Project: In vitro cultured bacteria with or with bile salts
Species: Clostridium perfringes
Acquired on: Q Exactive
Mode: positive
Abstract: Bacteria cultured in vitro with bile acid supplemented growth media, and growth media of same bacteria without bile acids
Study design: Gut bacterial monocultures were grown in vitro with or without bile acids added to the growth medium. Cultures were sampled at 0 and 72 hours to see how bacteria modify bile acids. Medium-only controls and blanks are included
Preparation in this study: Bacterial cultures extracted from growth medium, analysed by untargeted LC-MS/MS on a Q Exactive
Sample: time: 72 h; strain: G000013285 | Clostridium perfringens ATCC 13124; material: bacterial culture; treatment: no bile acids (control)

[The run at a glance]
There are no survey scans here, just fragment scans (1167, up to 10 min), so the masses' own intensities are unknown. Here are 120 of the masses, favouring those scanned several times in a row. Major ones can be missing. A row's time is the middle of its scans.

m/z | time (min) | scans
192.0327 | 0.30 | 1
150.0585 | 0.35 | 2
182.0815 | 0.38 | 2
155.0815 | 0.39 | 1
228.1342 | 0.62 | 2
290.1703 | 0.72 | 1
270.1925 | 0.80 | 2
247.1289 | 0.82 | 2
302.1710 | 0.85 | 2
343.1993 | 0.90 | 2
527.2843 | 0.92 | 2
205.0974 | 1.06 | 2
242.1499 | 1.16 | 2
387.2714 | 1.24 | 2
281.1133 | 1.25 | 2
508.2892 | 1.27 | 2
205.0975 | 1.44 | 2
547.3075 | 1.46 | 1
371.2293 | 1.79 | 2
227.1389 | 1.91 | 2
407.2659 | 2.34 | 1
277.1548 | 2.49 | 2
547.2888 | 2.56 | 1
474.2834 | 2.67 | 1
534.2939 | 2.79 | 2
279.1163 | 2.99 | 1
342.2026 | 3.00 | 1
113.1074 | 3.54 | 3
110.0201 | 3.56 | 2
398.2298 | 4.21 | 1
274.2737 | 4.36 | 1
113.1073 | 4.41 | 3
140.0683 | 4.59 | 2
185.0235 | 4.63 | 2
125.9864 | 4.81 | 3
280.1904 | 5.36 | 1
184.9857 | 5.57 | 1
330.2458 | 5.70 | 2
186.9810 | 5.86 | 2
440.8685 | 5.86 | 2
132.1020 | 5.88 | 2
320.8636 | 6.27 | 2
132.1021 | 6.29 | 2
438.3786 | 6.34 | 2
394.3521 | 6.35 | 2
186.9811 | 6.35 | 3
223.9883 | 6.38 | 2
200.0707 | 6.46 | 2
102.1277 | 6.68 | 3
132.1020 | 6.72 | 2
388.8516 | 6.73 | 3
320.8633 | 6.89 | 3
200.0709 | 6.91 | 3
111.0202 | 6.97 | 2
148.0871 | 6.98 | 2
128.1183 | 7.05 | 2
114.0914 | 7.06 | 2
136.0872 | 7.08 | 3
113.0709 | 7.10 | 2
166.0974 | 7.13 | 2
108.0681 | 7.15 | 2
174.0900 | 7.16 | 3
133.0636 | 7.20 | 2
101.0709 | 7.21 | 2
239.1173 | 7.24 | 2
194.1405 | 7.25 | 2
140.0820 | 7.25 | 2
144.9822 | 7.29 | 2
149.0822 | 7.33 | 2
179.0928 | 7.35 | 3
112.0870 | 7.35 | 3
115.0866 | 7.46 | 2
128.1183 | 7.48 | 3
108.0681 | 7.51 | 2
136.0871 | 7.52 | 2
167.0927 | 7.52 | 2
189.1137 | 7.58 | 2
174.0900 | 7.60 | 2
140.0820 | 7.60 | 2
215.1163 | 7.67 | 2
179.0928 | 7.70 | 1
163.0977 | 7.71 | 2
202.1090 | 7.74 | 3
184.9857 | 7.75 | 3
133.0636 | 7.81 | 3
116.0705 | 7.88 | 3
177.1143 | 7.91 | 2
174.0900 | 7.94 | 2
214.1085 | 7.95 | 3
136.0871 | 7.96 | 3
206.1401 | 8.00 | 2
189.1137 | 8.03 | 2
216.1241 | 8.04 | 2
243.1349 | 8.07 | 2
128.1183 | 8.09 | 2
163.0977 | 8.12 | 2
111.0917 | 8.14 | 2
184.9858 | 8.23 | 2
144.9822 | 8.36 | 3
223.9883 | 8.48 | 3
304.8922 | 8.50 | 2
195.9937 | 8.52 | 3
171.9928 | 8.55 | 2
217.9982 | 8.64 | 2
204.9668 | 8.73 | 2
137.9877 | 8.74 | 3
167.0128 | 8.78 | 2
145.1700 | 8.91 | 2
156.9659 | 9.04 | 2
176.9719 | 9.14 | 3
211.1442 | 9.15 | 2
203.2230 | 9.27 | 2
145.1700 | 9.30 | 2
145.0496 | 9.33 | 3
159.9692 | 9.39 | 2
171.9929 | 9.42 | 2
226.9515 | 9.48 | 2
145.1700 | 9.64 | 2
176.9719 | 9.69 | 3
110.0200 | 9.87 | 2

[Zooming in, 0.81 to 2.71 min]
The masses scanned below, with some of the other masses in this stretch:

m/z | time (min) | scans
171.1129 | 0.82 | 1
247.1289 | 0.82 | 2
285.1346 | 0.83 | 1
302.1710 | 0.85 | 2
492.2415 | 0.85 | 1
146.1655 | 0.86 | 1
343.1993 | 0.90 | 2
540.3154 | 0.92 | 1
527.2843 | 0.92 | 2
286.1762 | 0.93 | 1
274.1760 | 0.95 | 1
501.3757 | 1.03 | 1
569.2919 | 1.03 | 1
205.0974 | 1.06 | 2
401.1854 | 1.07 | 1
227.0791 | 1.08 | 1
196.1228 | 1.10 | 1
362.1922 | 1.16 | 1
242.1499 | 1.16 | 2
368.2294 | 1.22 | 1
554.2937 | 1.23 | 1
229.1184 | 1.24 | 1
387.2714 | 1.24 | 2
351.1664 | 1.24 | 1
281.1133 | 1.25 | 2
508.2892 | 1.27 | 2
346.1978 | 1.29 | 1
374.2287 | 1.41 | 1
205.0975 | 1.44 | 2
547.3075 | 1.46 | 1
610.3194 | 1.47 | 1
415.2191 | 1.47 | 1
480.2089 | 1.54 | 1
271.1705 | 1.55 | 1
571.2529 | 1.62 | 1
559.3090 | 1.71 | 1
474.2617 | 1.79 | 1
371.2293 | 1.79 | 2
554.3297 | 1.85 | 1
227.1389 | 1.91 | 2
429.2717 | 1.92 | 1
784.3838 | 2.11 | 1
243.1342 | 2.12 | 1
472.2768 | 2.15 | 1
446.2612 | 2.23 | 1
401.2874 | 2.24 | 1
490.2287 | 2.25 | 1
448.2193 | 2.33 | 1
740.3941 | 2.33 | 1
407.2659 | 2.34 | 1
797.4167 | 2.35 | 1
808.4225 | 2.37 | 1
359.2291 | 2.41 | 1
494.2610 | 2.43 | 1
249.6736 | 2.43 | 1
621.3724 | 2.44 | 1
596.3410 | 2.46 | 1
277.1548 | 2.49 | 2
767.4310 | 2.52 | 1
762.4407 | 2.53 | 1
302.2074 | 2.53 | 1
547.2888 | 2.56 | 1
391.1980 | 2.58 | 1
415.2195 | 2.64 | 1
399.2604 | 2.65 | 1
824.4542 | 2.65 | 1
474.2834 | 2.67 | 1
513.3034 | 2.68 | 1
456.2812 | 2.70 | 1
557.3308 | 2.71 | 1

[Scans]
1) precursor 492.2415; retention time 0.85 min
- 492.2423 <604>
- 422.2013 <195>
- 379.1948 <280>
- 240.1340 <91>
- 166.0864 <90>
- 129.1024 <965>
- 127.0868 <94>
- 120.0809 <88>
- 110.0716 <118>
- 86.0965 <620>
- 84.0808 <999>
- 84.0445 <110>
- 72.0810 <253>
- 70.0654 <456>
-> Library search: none. No confident formula. Fragments with one fitting formula: 129.1024 C6H13N2O+, 127.0868 C6H11N2O+, 120.0809 C8H10N+, 86.0965 C5H12N+, 84.0808 C5H10N+, 84.0445 C4H6NO+, 72.0810 C4H10N+, 70.0654 C4H8N+.

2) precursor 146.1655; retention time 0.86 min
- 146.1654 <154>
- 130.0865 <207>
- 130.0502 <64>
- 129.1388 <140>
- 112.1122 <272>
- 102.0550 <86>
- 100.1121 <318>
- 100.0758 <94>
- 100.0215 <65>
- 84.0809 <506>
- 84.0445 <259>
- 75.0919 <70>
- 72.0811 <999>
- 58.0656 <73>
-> C7H19N3, seen as [M+H]+; assigned to spermidine, NCCCCNCCCN. (p = 0.92).
Peak assignments: m/z 58.0656 C3H8N+ (loss of C4H12N2) | m/z 72.0811 C4H10N+ (piece *CCCCN) | m/z 75.0919 C3H11N2+ (loss of C4H9N) | m/z 100.1121 C6H14N+ (loss of CH6N2) | m/z 129.1388 C7H17N2+ (loss of NH3) | m/z 146.1654 C7H20N3+ precursor
Possible structures for C7H19N3 [M+H]+ (probability): spermidine, NCCCCNCCCN, p=0.92 | none of these, p=0.08

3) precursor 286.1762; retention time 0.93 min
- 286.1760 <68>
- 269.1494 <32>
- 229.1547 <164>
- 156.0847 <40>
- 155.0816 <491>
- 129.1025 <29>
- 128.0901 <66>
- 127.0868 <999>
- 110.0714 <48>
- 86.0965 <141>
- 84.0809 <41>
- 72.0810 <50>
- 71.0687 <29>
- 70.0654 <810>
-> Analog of diprotin A (CCC(C)C(N)C(=O)N1CCCC1C(=O)NC(C(=O)O)C(C)CC); mass difference -56.0626, -C4H8. Ion C13H24N3O4+, neutral C13H23N3O4. The formula is firmer than the structure.
Peak assignments: m/z 70.0654 C4H8N+ | m/z 72.0810 C4H10N+ | m/z 84.0809 C5H10N+ | m/z 86.0965 C5H12N+ | m/z 127.0868 C6H11N2O+ | m/z 129.1025 C6H13N2O+ | m/z 155.0816 C7H11N2O2+ | m/z 229.1547 C11H21N2O3+ (loss of C2H3NO) | m/z 286.1760 C13H24N3O4+ precursor

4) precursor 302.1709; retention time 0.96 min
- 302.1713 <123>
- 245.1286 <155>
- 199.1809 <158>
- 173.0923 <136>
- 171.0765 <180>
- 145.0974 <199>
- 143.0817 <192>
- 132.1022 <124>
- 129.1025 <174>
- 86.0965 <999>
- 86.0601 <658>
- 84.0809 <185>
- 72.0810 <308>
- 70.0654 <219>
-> Ion C13H24N3O5+, likely [M+H]+ of C13H23N3O5; structure open. (p = 1.00).
Peak assignments: m/z 70.0654 C4H8N+ | m/z 72.0810 C4H10N+ | m/z 84.0809 C5H10N+ | m/z 86.0601 C4H8NO+ | m/z 86.0965 C5H12N+ | m/z 129.1025 C6H13N2O+ | m/z 132.1022 C6H14NO2+ | m/z 143.0817 C6H11N2O2+ | m/z 145.0974 C6H13N2O2+ | m/z 171.0765 C7H11N2O3+ | m/z 173.0923 C7H13N2O3+ | m/z 199.1809 C11H23N2O+ | m/z 302.1713 C13H24N3O5+ precursor

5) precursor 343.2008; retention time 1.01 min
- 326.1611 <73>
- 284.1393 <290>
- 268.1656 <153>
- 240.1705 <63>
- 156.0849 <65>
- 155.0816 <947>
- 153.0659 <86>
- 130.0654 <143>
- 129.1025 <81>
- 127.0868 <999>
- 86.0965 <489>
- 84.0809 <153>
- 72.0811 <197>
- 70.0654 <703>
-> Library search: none. Ranked ion formulas (unconfirmed): C20H27N2O3+ 0.19. Fragments with one fitting formula: 155.0816 C7H11N2O2+, 130.0654 C9H8N+, 129.1025 C6H13N2O+, 127.0868 C6H11N2O+, 86.0965 C5H12N+, 84.0809 C5H10N+, 72.0811 C4H10N+, 70.0654 C4H8N+.

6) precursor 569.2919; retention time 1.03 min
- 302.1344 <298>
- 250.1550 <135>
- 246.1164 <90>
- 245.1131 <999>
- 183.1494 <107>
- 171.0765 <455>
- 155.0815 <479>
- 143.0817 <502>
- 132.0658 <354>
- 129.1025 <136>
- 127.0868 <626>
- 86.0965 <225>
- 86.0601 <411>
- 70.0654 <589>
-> Ion C25H41N6O9+, likely [M+H]+ of C25H40N6O9; structure open. (p = 0.98). Class: Polypeptides.
Peak assignments: m/z 70.0654 C4H8N+ | m/z 86.0601 C4H8NO+ | m/z 86.0965 C5H12N+ | m/z 127.0868 C6H11N2O+ | m/z 129.1025 C6H13N2O+ | m/z 132.0658 C5H10NO3+ | m/z 143.0817 C6H11N2O2+ | m/z 155.0815 C7H11N2O2+ | m/z 171.0765 C7H11N2O3+ | m/z 183.1494 C10H19N2O+ | m/z 245.1131 C10H17N2O5+ | m/z 250.1550 C13H20N3O2+ | m/z 302.1344 C12H20N3O6+

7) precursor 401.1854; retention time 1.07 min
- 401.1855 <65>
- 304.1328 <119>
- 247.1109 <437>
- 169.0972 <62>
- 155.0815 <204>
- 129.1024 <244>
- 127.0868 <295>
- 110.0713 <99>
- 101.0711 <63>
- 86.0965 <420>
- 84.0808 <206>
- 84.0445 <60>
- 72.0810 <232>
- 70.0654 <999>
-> Ion C17H29N4O5S+, likely [M+H]+ of C17H28N4O5S; structure open. (p = 0.99). Class: Polypeptides.
Peak assignments: m/z 70.0654 C4H8N+ | m/z 72.0810 C4H10N+ | m/z 84.0445 C4H6NO+ | m/z 84.0808 C5H10N+ | m/z 86.0965 C5H12N+ | m/z 101.0711 C4H9N2O+ | m/z 110.0713 C5H8N3+ | m/z 127.0868 C6H11N2O+ | m/z 129.1024 C6H13N2O+ | m/z 155.0815 C7H11N2O2+ | m/z 169.0972 C8H13N2O2+ | m/z 247.1109 C10H19N2O3S+ | m/z 304.1328 C12H22N3O4S+ (loss of C5H7NO) | m/z 401.1855 C17H29N4O5S+ precursor
Possible structures for C17H28N4O5S [M+H]+ (probability): CSCCC(NC(=O)C1CCCN1C(=O)CNC(=O)C1CCCN1)C(=O)O (in silico), p=0.20 | none of these, p=0.80

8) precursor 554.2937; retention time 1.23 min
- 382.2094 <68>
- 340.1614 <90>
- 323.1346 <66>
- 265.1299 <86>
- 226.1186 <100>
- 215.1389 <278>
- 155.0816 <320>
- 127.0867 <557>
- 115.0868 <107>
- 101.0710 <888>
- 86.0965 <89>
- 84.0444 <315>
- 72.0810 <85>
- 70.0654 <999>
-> Tentative composition C24H40N7O8+. (p = 0.51).
Peak assignments: m/z 70.0654 C4H8N+ | m/z 72.0810 C4H10N+ | m/z 84.0444 C4H6NO+ | m/z 86.0965 C5H12N+ | m/z 101.0710 C4H9N2O+ | m/z 115.0868 C5H11N2O+ | m/z 127.0867 C6H11N2O+ | m/z 155.0816 C7H11N2O2+ | m/z 215.1389 C10H19N2O3+ | m/z 226.1186 C10H16N3O3+ | m/z 265.1299 C12H17N4O3+ | m/z 323.1346 C14H19N4O5+ | m/z 340.1614 C14H22N5O5+ | m/z 382.2094 C17H28N5O5+

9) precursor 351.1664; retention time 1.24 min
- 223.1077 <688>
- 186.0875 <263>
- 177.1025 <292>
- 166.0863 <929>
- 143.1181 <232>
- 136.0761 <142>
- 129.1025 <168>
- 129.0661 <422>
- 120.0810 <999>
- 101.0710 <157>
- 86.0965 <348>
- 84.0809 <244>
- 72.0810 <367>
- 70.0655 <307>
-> Ion C16H23N4O5+, likely [M+H]+ of C16H22N4O5; structure open. (p = 0.97).
Peak assignments: m/z 70.0655 C4H8N+ | m/z 72.0810 C4H10N+ | m/z 84.0809 C5H10N+ | m/z 86.0965 C5H12N+ | m/z 101.0710 C4H9N2O+ | m/z 120.0810 C8H10N+ | m/z 129.0661 C5H9N2O2+ | m/z 129.1025 C6H13N2O+ | m/z 136.0761 C8H10NO+ | m/z 143.1181 C7H15N2O+ | m/z 166.0863 C9H12NO2+ | m/z 177.1025 C10H13N2O+ | m/z 186.0875 C7H12N3O3+ | m/z 223.1077 C11H15N2O3+
Possible structures for C16H22N4O5 [M+H]+ (probability): CC(N)C(=O)NCC(=O)NCC(=O)NC(Cc1ccccc1)C(=O)O (in silico), p=0.20 | none of these, p=0.80

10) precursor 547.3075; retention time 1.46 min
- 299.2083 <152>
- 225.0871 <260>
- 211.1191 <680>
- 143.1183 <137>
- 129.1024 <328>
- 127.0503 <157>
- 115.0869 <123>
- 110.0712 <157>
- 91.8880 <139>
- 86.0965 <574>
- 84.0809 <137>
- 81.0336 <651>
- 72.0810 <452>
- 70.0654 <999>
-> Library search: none. No confident formula. Fragments with one fitting formula: 143.1183 C7H15N2O+, 129.1024 C6H13N2O+, 127.0503 C5H7N2O2+, 115.0869 C5H11N2O+, 110.0712 C5H8N3+, 86.0965 C5H12N+, 84.0809 C5H10N+, 81.0336 C5H5O+, 72.0810 C4H10N+, 70.0654 C4H8N+.

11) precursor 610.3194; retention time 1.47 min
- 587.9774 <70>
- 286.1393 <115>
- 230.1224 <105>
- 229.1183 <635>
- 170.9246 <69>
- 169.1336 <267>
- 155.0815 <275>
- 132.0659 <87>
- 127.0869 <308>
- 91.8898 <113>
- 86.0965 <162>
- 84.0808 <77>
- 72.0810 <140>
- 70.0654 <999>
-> Tentative composition C27H44N7O9+. Another ion of the same compound would help confirm this. (p = 0.76).
Peak assignments: m/z 70.0654 C4H8N+ | m/z 72.0810 C4H10N+ | m/z 84.0808 C5H10N+ | m/z 86.0965 C5H12N+ | m/z 127.0869 C6H11N2O+ | m/z 132.0659 C5H10NO3+ | m/z 155.0815 C7H11N2O2+ | m/z 169.1336 C9H17N2O+ | m/z 229.1183 C10H17N2O4+ | m/z 286.1393 C12H20N3O5+

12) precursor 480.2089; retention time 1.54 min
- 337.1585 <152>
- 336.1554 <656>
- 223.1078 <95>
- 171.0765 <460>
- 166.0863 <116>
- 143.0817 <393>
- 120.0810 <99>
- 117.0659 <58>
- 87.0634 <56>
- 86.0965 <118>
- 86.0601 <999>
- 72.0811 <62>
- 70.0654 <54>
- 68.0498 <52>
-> Ion C21H30N5O8+, likely [M+H]+ of C21H29N5O8; structure open. (p = 0.99).
Peak assignments: m/z 68.0498 C4H6N+ | m/z 70.0654 C4H8N+ | m/z 72.0811 C4H10N+ | m/z 86.0601 C4H8NO+ | m/z 86.0965 C5H12N+ | m/z 117.0659 C4H9N2O2+ | m/z 120.0810 C8H10N+ | m/z 143.0817 C6H11N2O2+ | m/z 166.0863 C9H12NO2+ | m/z 171.0765 C7H11N2O3+ | m/z 223.1078 C11H15N2O3+ | m/z 336.1554 C16H22N3O5+
Possible structures for C21H29N5O8 [M+H]+ (probability): NCC(=O)NC(CO)C(=O)N1CC(O)CC1C(=O)NCC(=O)NC(Cc1ccccc1)C(=O)O (in silico), p=0.17 | none of these, p=0.83

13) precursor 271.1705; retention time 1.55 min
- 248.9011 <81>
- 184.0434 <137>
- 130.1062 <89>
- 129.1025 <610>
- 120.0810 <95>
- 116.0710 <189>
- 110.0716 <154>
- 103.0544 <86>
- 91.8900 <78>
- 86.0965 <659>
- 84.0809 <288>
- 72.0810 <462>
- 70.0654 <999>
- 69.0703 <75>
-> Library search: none. No confident formula. Fragments with one fitting formula: 120.0810 C8H10N+, 103.0544 C8H7+, 86.0965 C5H12N+, 84.0809 C5H10N+, 72.0810 C4H10N+, 70.0654 C4H8N+, 69.0703 C5H9+.

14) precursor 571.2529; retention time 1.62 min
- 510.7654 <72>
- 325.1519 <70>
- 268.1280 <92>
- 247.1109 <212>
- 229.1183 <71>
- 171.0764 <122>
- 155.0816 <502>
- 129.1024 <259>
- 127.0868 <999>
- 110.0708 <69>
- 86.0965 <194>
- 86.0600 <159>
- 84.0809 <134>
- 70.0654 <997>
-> Ion C24H39N6O8S+, likely [M+H]+ of C24H38N6O8S; structure open. (p = 0.94).
Peak assignments: m/z 70.0654 C4H8N+ | m/z 84.0809 C5H10N+ | m/z 86.0600 C4H8NO+ | m/z 86.0965 C5H12N+ | m/z 110.0708 C5H8N3+ | m/z 127.0868 C6H11N2O+ | m/z 129.1024 C6H13N2O+ | m/z 155.0816 C7H11N2O2+ | m/z 171.0764 C7H11N2O3+ | m/z 229.1183 C10H17N2O4+ | m/z 325.1519 C14H21N4O5+
Possible structures for C24H38N6O8S [M+H]+ (probability): CSCCC(NC(=O)C1CCCN1C(=O)CNC(=O)C1CC(O)CN1C(=O)C1CCCN1C(=O)CN)C(=O)O (in silico), p=0.17 | none of these, p=0.83

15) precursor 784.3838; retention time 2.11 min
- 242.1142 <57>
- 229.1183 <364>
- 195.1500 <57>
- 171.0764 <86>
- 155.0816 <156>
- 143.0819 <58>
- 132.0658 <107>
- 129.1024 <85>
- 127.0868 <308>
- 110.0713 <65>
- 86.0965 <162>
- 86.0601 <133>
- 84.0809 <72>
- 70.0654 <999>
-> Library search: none. No confident formula. Fragments with one fitting formula: 171.0764 C7H11N2O3+, 143.0819 C6H11N2O2+, 132.0658 C5H10NO3+, 129.1024 C6H13N2O+, 127.0868 C6H11N2O+, 110.0713 C5H8N3+, 86.0965 C5H12N+, 86.0601 C4H8NO+, 84.0809 C5H10N+, 70.0654 C4H8N+.

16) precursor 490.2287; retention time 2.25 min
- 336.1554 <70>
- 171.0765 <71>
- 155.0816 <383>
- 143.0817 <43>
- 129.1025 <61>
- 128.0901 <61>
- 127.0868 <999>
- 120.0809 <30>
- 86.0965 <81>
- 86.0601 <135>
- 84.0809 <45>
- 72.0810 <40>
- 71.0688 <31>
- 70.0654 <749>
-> Ion C23H32N5O7+, likely [M+H]+ of C23H31N5O7; structure open. (p = 0.98).
Peak assignments: m/z 70.0654 C4H8N+ | m/z 72.0810 C4H10N+ | m/z 84.0809 C5H10N+ | m/z 86.0601 C4H8NO+ | m/z 86.0965 C5H12N+ | m/z 127.0868 C6H11N2O+ | m/z 129.1025 C6H13N2O+ | m/z 143.0817 C6H11N2O2+ | m/z 155.0816 C7H11N2O2+ | m/z 171.0765 C7H11N2O3+ | m/z 336.1554 C16H22N3O5+
Possible structures for C23H31N5O7 [M+H]+ (probability): NCC(=O)N1CCCC1C(=O)N1CC(O)CC1C(=O)NCC(=O)NC(Cc1ccccc1)C(=O)O (in silico), p=0.21 | none of these, p=0.79

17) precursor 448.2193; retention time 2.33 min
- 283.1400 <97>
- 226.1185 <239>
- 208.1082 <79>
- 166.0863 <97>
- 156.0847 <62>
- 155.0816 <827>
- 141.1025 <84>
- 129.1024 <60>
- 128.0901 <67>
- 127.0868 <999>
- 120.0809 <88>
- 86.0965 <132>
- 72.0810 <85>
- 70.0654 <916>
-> Ion C21H30N5O6+, likely [M+H]+ of C21H29N5O6; structure open. (p = 0.96).
Peak assignments: m/z 70.0654 C4H8N+ | m/z 72.0810 C4H10N+ | m/z 86.0965 C5H12N+ | m/z 120.0809 C8H10N+ | m/z 127.0868 C6H11N2O+ | m/z 129.1024 C6H13N2O+ | m/z 141.1025 C7H13N2O+ | m/z 155.0816 C7H11N2O2+ | m/z 166.0863 C9H12NO2+ | m/z 208.1082 C10H14N3O2+ | m/z 226.1185 C10H16N3O3+ | m/z 283.1400 C12H19N4O4+
Possible structures for C21H29N5O6 [M+H]+ (probability): CC(NC(=O)C1CCCN1C(=O)CN)C(=O)NCC(=O)NC(Cc1ccccc1)C(=O)O (in silico), p=0.22 | none of these, p=0.78

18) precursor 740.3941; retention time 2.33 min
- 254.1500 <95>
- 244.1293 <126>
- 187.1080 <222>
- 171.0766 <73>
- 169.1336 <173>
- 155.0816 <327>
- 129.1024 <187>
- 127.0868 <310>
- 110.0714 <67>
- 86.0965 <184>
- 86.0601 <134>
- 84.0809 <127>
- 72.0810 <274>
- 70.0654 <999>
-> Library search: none. No confident formula. Fragments with one fitting formula: 171.0766 C7H11N2O3+, 129.1024 C6H13N2O+, 127.0868 C6H11N2O+, 110.0714 C5H8N3+, 86.0965 C5H12N+, 86.0601 C4H8NO+, 84.0809 C5H10N+, 72.0810 C4H10N+, 70.0654 C4H8N+.

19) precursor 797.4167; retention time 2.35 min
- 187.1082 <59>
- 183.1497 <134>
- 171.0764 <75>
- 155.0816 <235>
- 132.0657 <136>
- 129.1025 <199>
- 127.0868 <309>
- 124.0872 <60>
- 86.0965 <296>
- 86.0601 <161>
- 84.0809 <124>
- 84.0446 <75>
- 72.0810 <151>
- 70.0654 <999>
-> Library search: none. No confident formula. Fragments with one fitting formula: 171.0764 C7H11N2O3+, 155.0816 C7H11N2O2+, 132.0657 C5H10NO3+, 129.1025 C6H13N2O+, 127.0868 C6H11N2O+, 86.0965 C5H12N+, 86.0601 C4H8NO+, 84.0809 C5H10N+, 84.0446 C4H6NO+, 72.0810 C4H10N+, 70.0654 C4H8N+.

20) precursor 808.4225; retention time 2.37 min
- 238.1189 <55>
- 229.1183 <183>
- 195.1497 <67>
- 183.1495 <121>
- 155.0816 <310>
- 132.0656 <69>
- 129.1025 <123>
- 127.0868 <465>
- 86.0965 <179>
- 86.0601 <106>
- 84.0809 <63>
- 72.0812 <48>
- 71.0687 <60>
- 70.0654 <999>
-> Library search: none. No confident formula. Fragments with one fitting formula: 155.0816 C7H11N2O2+, 132.0656 C5H10NO3+, 129.1025 C6H13N2O+, 127.0868 C6H11N2O+, 86.0965 C5H12N+, 86.0601 C4H8NO+, 84.0809 C5H10N+, 70.0654 C4H8N+.

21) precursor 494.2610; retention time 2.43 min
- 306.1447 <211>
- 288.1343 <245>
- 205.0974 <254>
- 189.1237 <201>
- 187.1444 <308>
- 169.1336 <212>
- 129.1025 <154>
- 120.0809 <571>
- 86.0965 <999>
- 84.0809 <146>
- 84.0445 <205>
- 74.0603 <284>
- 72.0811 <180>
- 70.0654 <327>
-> Ion C23H36N5O7+, likely [M+H]+ of C23H35N5O7; structure open. (p = 0.98). Class: Polypeptides.
Peak assignments: m/z 70.0654 C4H8N+ | m/z 72.0811 C4H10N+ | m/z 74.0603 C3H8NO+ | m/z 84.0445 C4H6NO+ | m/z 84.0809 C5H10N+ | m/z 86.0965 C5H12N+ | m/z 120.0809 C8H10N+ | m/z 129.1025 C6H13N2O+ | m/z 169.1336 C9H17N2O+ | m/z 187.1444 C9H19N2O2+ | m/z 189.1237 C8H17N2O3+ | m/z 205.0974 C11H13N2O2+ | m/z 288.1343 C15H18N3O3+ | m/z 306.1447 C15H20N3O4+

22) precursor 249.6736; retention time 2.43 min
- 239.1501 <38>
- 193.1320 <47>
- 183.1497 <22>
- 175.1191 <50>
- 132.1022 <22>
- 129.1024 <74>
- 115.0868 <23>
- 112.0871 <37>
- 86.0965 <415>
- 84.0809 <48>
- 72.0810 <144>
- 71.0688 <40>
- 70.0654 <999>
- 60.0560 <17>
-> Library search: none. No confident formula.

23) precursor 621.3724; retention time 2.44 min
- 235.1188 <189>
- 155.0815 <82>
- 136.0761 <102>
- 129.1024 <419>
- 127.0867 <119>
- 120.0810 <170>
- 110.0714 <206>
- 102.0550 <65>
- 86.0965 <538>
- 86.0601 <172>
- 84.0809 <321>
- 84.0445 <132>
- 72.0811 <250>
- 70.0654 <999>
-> Composition C29H49N8O7+; not identified further. (p = 0.91).
Peak assignments: m/z 70.0654 C4H8N+ | m/z 72.0811 C4H10N+ | m/z 84.0445 C4H6NO+ | m/z 84.0809 C5H10N+ | m/z 86.0601 C4H8NO+ | m/z 86.0965 C5H12N+ | m/z 102.0550 C4H8NO2+ | m/z 110.0714 C5H8N3+ | m/z 120.0810 C8H10N+ | m/z 127.0867 C6H11N2O+ | m/z 129.1024 C6H13N2O+ | m/z 136.0761 C8H10NO+ | m/z 155.0815 C7H11N2O2+

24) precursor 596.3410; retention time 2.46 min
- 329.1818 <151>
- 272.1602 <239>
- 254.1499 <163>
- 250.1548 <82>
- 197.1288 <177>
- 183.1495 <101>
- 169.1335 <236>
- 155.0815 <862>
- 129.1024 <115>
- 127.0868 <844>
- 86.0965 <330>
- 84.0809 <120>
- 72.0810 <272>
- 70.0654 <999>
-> Ion C27H46N7O8+, likely [M+H]+ of C27H45N7O8; structure open. (p = 0.88). Class: Polypeptides.
Peak assignments: m/z 70.0654 C4H8N+ | m/z 72.0810 C4H10N+ | m/z 84.0809 C5H10N+ | m/z 86.0965 C5H12N+ | m/z 127.0868 C6H11N2O+ | m/z 129.1024 C6H13N2O+ | m/z 155.0815 C7H11N2O2+ | m/z 169.1335 C9H17N2O+ | m/z 183.1495 C10H19N2O+ | m/z 197.1288 C10H17N2O2+ | m/z 250.1548 C13H20N3O2+ | m/z 254.1499 C12H20N3O3+ | m/z 272.1602 C12H22N3O4+ | m/z 329.1818 C14H25N4O5+
Possible structures for C27H45N7O8 [M+H]+ (probability): CC(C)CC(NC(=O)C1CCCN1C(=O)CN)C(=O)NCC(=O)N1CCCC1C(=O)NC(C(=O)NCC(=O)O)C(C)C (in silico), p=0.10 | none of these, p=0.90

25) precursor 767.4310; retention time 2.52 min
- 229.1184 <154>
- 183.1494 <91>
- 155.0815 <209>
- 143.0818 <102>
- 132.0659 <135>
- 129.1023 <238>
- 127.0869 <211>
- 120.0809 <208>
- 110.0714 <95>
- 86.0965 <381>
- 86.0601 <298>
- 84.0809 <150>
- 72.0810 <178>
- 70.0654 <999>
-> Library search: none. No confident formula. Fragments with one fitting formula: 143.0818 C6H11N2O2+, 132.0659 C5H10NO3+, 129.1023 C6H13N2O+, 127.0869 C6H11N2O+, 120.0809 C8H10N+, 86.0965 C5H12N+, 86.0601 C4H8NO+, 84.0809 C5H10N+, 72.0810 C4H10N+, 70.0654 C4H8N+.

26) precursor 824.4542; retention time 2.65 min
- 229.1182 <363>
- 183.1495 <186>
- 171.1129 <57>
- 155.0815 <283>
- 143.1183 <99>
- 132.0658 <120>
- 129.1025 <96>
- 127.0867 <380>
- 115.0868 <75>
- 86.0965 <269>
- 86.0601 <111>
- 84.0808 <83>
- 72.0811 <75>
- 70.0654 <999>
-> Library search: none. No confident formula. Fragments with one fitting formula: 143.1183 C7H15N2O+, 132.0658 C5H10NO3+, 129.1025 C6H13N2O+, 127.0867 C6H11N2O+, 115.0868 C5H11N2O+, 86.0965 C5H12N+, 86.0601 C4H8NO+, 84.0808 C5H10N+, 72.0811 C4H10N+, 70.0654 C4H8N+.

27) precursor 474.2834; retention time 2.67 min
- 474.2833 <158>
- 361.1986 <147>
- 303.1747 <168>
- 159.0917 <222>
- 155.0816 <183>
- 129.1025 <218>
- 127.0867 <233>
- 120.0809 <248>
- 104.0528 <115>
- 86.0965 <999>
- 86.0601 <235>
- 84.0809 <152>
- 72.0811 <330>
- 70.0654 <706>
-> Tentative composition C21H38N5O7+. What was isolated is the M+2 isotope of that ion. (p = 0.64)

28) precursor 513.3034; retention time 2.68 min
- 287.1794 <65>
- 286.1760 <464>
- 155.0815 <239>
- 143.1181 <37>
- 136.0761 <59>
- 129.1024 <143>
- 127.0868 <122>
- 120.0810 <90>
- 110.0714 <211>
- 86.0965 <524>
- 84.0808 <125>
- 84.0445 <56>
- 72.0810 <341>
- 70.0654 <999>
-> Composition C23H41N6O7+; not identified further. Another ion of the same compound would help confirm this. (p = 0.94).
Peak assignments: m/z 70.0654 C4H8N+ | m/z 72.0810 C4H10N+ | m/z 84.0445 C4H6NO+ | m/z 84.0808 C5H10N+ | m/z 86.0965 C5H12N+ | m/z 110.0714 C5H8N3+ | m/z 120.0810 C8H10N+ | m/z 127.0868 C6H11N2O+ | m/z 129.1024 C6H13N2O+ | m/z 136.0761 C8H10NO+ | m/z 155.0815 C7H11N2O2+ | m/z 286.1760 C13H24N3O4+

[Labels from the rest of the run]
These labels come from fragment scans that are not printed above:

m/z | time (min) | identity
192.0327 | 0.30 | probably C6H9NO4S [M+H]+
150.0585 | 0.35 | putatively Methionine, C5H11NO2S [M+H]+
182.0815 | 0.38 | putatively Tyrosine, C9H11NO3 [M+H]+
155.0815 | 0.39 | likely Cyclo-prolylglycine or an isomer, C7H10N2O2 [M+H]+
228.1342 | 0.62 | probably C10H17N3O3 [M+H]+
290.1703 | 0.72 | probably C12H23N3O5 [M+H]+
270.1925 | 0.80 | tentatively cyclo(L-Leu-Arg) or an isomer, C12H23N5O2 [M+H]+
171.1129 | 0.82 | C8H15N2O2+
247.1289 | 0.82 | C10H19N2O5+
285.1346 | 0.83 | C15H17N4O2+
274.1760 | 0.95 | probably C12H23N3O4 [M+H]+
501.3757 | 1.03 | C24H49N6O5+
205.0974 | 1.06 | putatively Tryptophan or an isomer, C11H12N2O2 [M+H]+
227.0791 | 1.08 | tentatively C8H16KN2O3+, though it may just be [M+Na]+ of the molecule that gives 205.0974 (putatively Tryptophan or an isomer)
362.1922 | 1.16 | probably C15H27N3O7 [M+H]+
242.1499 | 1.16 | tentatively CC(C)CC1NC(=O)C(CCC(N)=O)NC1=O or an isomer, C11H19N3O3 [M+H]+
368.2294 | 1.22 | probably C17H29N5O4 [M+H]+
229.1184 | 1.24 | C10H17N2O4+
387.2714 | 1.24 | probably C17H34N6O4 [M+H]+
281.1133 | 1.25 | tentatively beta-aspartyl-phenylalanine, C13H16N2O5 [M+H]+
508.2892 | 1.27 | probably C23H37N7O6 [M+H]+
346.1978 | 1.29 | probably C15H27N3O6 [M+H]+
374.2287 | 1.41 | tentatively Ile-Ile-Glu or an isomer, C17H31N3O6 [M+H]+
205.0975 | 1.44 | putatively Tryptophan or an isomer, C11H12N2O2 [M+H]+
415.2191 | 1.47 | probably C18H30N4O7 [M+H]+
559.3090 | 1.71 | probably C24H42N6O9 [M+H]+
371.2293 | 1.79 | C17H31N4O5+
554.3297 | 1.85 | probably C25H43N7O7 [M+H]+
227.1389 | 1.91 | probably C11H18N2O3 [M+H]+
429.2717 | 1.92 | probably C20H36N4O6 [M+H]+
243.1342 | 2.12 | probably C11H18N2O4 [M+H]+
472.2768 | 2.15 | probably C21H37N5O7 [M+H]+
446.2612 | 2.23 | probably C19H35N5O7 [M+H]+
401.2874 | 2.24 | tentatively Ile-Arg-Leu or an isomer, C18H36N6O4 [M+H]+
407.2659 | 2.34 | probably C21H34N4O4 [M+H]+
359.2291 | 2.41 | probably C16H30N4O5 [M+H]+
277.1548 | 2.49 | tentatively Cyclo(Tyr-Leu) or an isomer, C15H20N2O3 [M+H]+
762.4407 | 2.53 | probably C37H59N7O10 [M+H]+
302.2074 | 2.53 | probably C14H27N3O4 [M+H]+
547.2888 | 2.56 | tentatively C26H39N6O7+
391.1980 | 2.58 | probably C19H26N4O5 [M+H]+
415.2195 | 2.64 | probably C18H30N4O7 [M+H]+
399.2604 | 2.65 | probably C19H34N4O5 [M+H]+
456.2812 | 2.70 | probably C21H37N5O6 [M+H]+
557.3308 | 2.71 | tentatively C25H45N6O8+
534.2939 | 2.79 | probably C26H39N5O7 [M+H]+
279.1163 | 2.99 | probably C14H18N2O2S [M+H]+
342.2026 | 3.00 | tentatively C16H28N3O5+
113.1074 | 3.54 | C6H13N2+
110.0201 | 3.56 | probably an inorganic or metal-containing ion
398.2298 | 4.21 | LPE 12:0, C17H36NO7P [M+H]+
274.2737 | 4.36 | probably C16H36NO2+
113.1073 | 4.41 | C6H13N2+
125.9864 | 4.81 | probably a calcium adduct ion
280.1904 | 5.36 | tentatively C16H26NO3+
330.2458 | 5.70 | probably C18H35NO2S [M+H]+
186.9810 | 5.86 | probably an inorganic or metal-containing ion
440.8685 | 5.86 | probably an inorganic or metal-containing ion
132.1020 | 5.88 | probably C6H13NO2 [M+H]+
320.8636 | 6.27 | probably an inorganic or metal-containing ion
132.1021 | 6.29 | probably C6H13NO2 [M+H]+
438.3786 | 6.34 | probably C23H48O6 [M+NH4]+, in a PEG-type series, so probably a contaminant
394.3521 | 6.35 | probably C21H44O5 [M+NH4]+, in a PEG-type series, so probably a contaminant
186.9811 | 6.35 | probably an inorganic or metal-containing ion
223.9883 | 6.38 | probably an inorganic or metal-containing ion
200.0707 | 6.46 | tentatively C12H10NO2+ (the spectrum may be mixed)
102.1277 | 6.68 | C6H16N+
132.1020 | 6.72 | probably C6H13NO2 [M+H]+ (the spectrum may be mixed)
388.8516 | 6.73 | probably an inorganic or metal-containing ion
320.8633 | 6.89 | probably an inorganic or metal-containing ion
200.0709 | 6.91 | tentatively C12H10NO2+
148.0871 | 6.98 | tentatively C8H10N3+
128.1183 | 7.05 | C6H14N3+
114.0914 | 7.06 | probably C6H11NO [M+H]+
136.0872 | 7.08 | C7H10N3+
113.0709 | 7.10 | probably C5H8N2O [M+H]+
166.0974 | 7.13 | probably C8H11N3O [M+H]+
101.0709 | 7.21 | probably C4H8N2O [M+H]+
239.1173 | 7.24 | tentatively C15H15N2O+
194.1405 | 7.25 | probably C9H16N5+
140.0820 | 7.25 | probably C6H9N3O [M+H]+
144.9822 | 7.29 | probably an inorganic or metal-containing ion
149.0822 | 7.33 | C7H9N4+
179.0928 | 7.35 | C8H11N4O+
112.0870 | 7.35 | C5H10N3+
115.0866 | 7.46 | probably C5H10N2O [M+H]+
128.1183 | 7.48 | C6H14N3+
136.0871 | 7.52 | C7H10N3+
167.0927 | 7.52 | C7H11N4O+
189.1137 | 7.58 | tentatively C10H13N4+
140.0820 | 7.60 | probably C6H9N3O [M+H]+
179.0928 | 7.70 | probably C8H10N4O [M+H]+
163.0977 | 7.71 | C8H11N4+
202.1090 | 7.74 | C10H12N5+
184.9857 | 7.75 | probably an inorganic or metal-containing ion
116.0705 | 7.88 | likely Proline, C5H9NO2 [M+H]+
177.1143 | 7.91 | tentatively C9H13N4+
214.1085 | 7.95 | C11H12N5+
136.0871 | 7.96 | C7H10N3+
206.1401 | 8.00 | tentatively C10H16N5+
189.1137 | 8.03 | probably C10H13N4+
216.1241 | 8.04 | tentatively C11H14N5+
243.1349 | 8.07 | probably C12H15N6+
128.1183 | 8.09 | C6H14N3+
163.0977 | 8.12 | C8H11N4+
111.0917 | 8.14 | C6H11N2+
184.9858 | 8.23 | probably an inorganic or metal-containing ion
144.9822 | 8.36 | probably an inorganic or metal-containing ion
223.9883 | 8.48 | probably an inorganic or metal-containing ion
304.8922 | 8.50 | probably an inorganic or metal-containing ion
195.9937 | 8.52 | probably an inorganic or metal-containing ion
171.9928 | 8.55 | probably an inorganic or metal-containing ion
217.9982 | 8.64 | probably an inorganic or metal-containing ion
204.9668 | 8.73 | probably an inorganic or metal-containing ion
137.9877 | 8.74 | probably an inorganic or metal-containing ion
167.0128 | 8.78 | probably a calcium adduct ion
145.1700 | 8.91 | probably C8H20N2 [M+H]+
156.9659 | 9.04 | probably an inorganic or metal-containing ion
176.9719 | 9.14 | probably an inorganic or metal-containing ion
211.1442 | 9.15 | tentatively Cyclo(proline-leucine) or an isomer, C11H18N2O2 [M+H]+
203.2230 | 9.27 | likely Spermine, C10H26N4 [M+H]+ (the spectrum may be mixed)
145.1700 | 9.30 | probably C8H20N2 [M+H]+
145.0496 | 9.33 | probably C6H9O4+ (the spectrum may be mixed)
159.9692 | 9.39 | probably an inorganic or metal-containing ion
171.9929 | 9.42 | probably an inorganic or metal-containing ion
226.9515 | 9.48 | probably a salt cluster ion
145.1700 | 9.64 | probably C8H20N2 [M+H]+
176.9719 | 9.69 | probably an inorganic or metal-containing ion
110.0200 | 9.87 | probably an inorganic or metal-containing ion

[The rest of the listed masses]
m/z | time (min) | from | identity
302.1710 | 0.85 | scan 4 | probably C13H23N3O5 [M+H]+
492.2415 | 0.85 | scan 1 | not assigned
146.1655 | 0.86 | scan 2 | spermidine, C7H19N3 [M+H]+
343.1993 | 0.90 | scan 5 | not assigned
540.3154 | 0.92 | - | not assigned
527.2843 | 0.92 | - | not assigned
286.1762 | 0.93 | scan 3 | C13H24N3O4+
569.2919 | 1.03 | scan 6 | probably C25H40N6O9 [M+H]+
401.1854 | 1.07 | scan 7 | probably C17H28N4O5S [M+H]+
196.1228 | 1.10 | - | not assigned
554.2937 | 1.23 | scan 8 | tentatively C24H40N7O8+
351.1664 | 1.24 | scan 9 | probably C16H22N4O5 [M+H]+
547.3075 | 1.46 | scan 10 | not assigned
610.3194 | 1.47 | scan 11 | tentatively C27H44N7O9+
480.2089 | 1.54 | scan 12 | probably C21H29N5O8 [M+H]+
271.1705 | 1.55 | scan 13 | not assigned
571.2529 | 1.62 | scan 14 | probably C24H38N6O8S [M+H]+
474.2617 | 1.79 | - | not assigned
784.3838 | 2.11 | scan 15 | not assigned
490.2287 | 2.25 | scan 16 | probably C23H31N5O7 [M+H]+
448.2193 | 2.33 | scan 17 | probably C21H29N5O6 [M+H]+
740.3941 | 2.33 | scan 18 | not assigned
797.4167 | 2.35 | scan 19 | not assigned
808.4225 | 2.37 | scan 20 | not assigned
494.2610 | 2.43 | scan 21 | probably C23H35N5O7 [M+H]+
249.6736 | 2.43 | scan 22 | not assigned
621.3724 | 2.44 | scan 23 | C29H49N8O7+
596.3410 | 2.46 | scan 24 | probably C27H45N7O8 [M+H]+
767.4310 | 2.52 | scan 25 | not assigned
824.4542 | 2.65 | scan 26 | not assigned
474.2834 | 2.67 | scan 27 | perhaps an isotope peak of C21H38N5O7+
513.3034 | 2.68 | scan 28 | probably C23H41N6O7+
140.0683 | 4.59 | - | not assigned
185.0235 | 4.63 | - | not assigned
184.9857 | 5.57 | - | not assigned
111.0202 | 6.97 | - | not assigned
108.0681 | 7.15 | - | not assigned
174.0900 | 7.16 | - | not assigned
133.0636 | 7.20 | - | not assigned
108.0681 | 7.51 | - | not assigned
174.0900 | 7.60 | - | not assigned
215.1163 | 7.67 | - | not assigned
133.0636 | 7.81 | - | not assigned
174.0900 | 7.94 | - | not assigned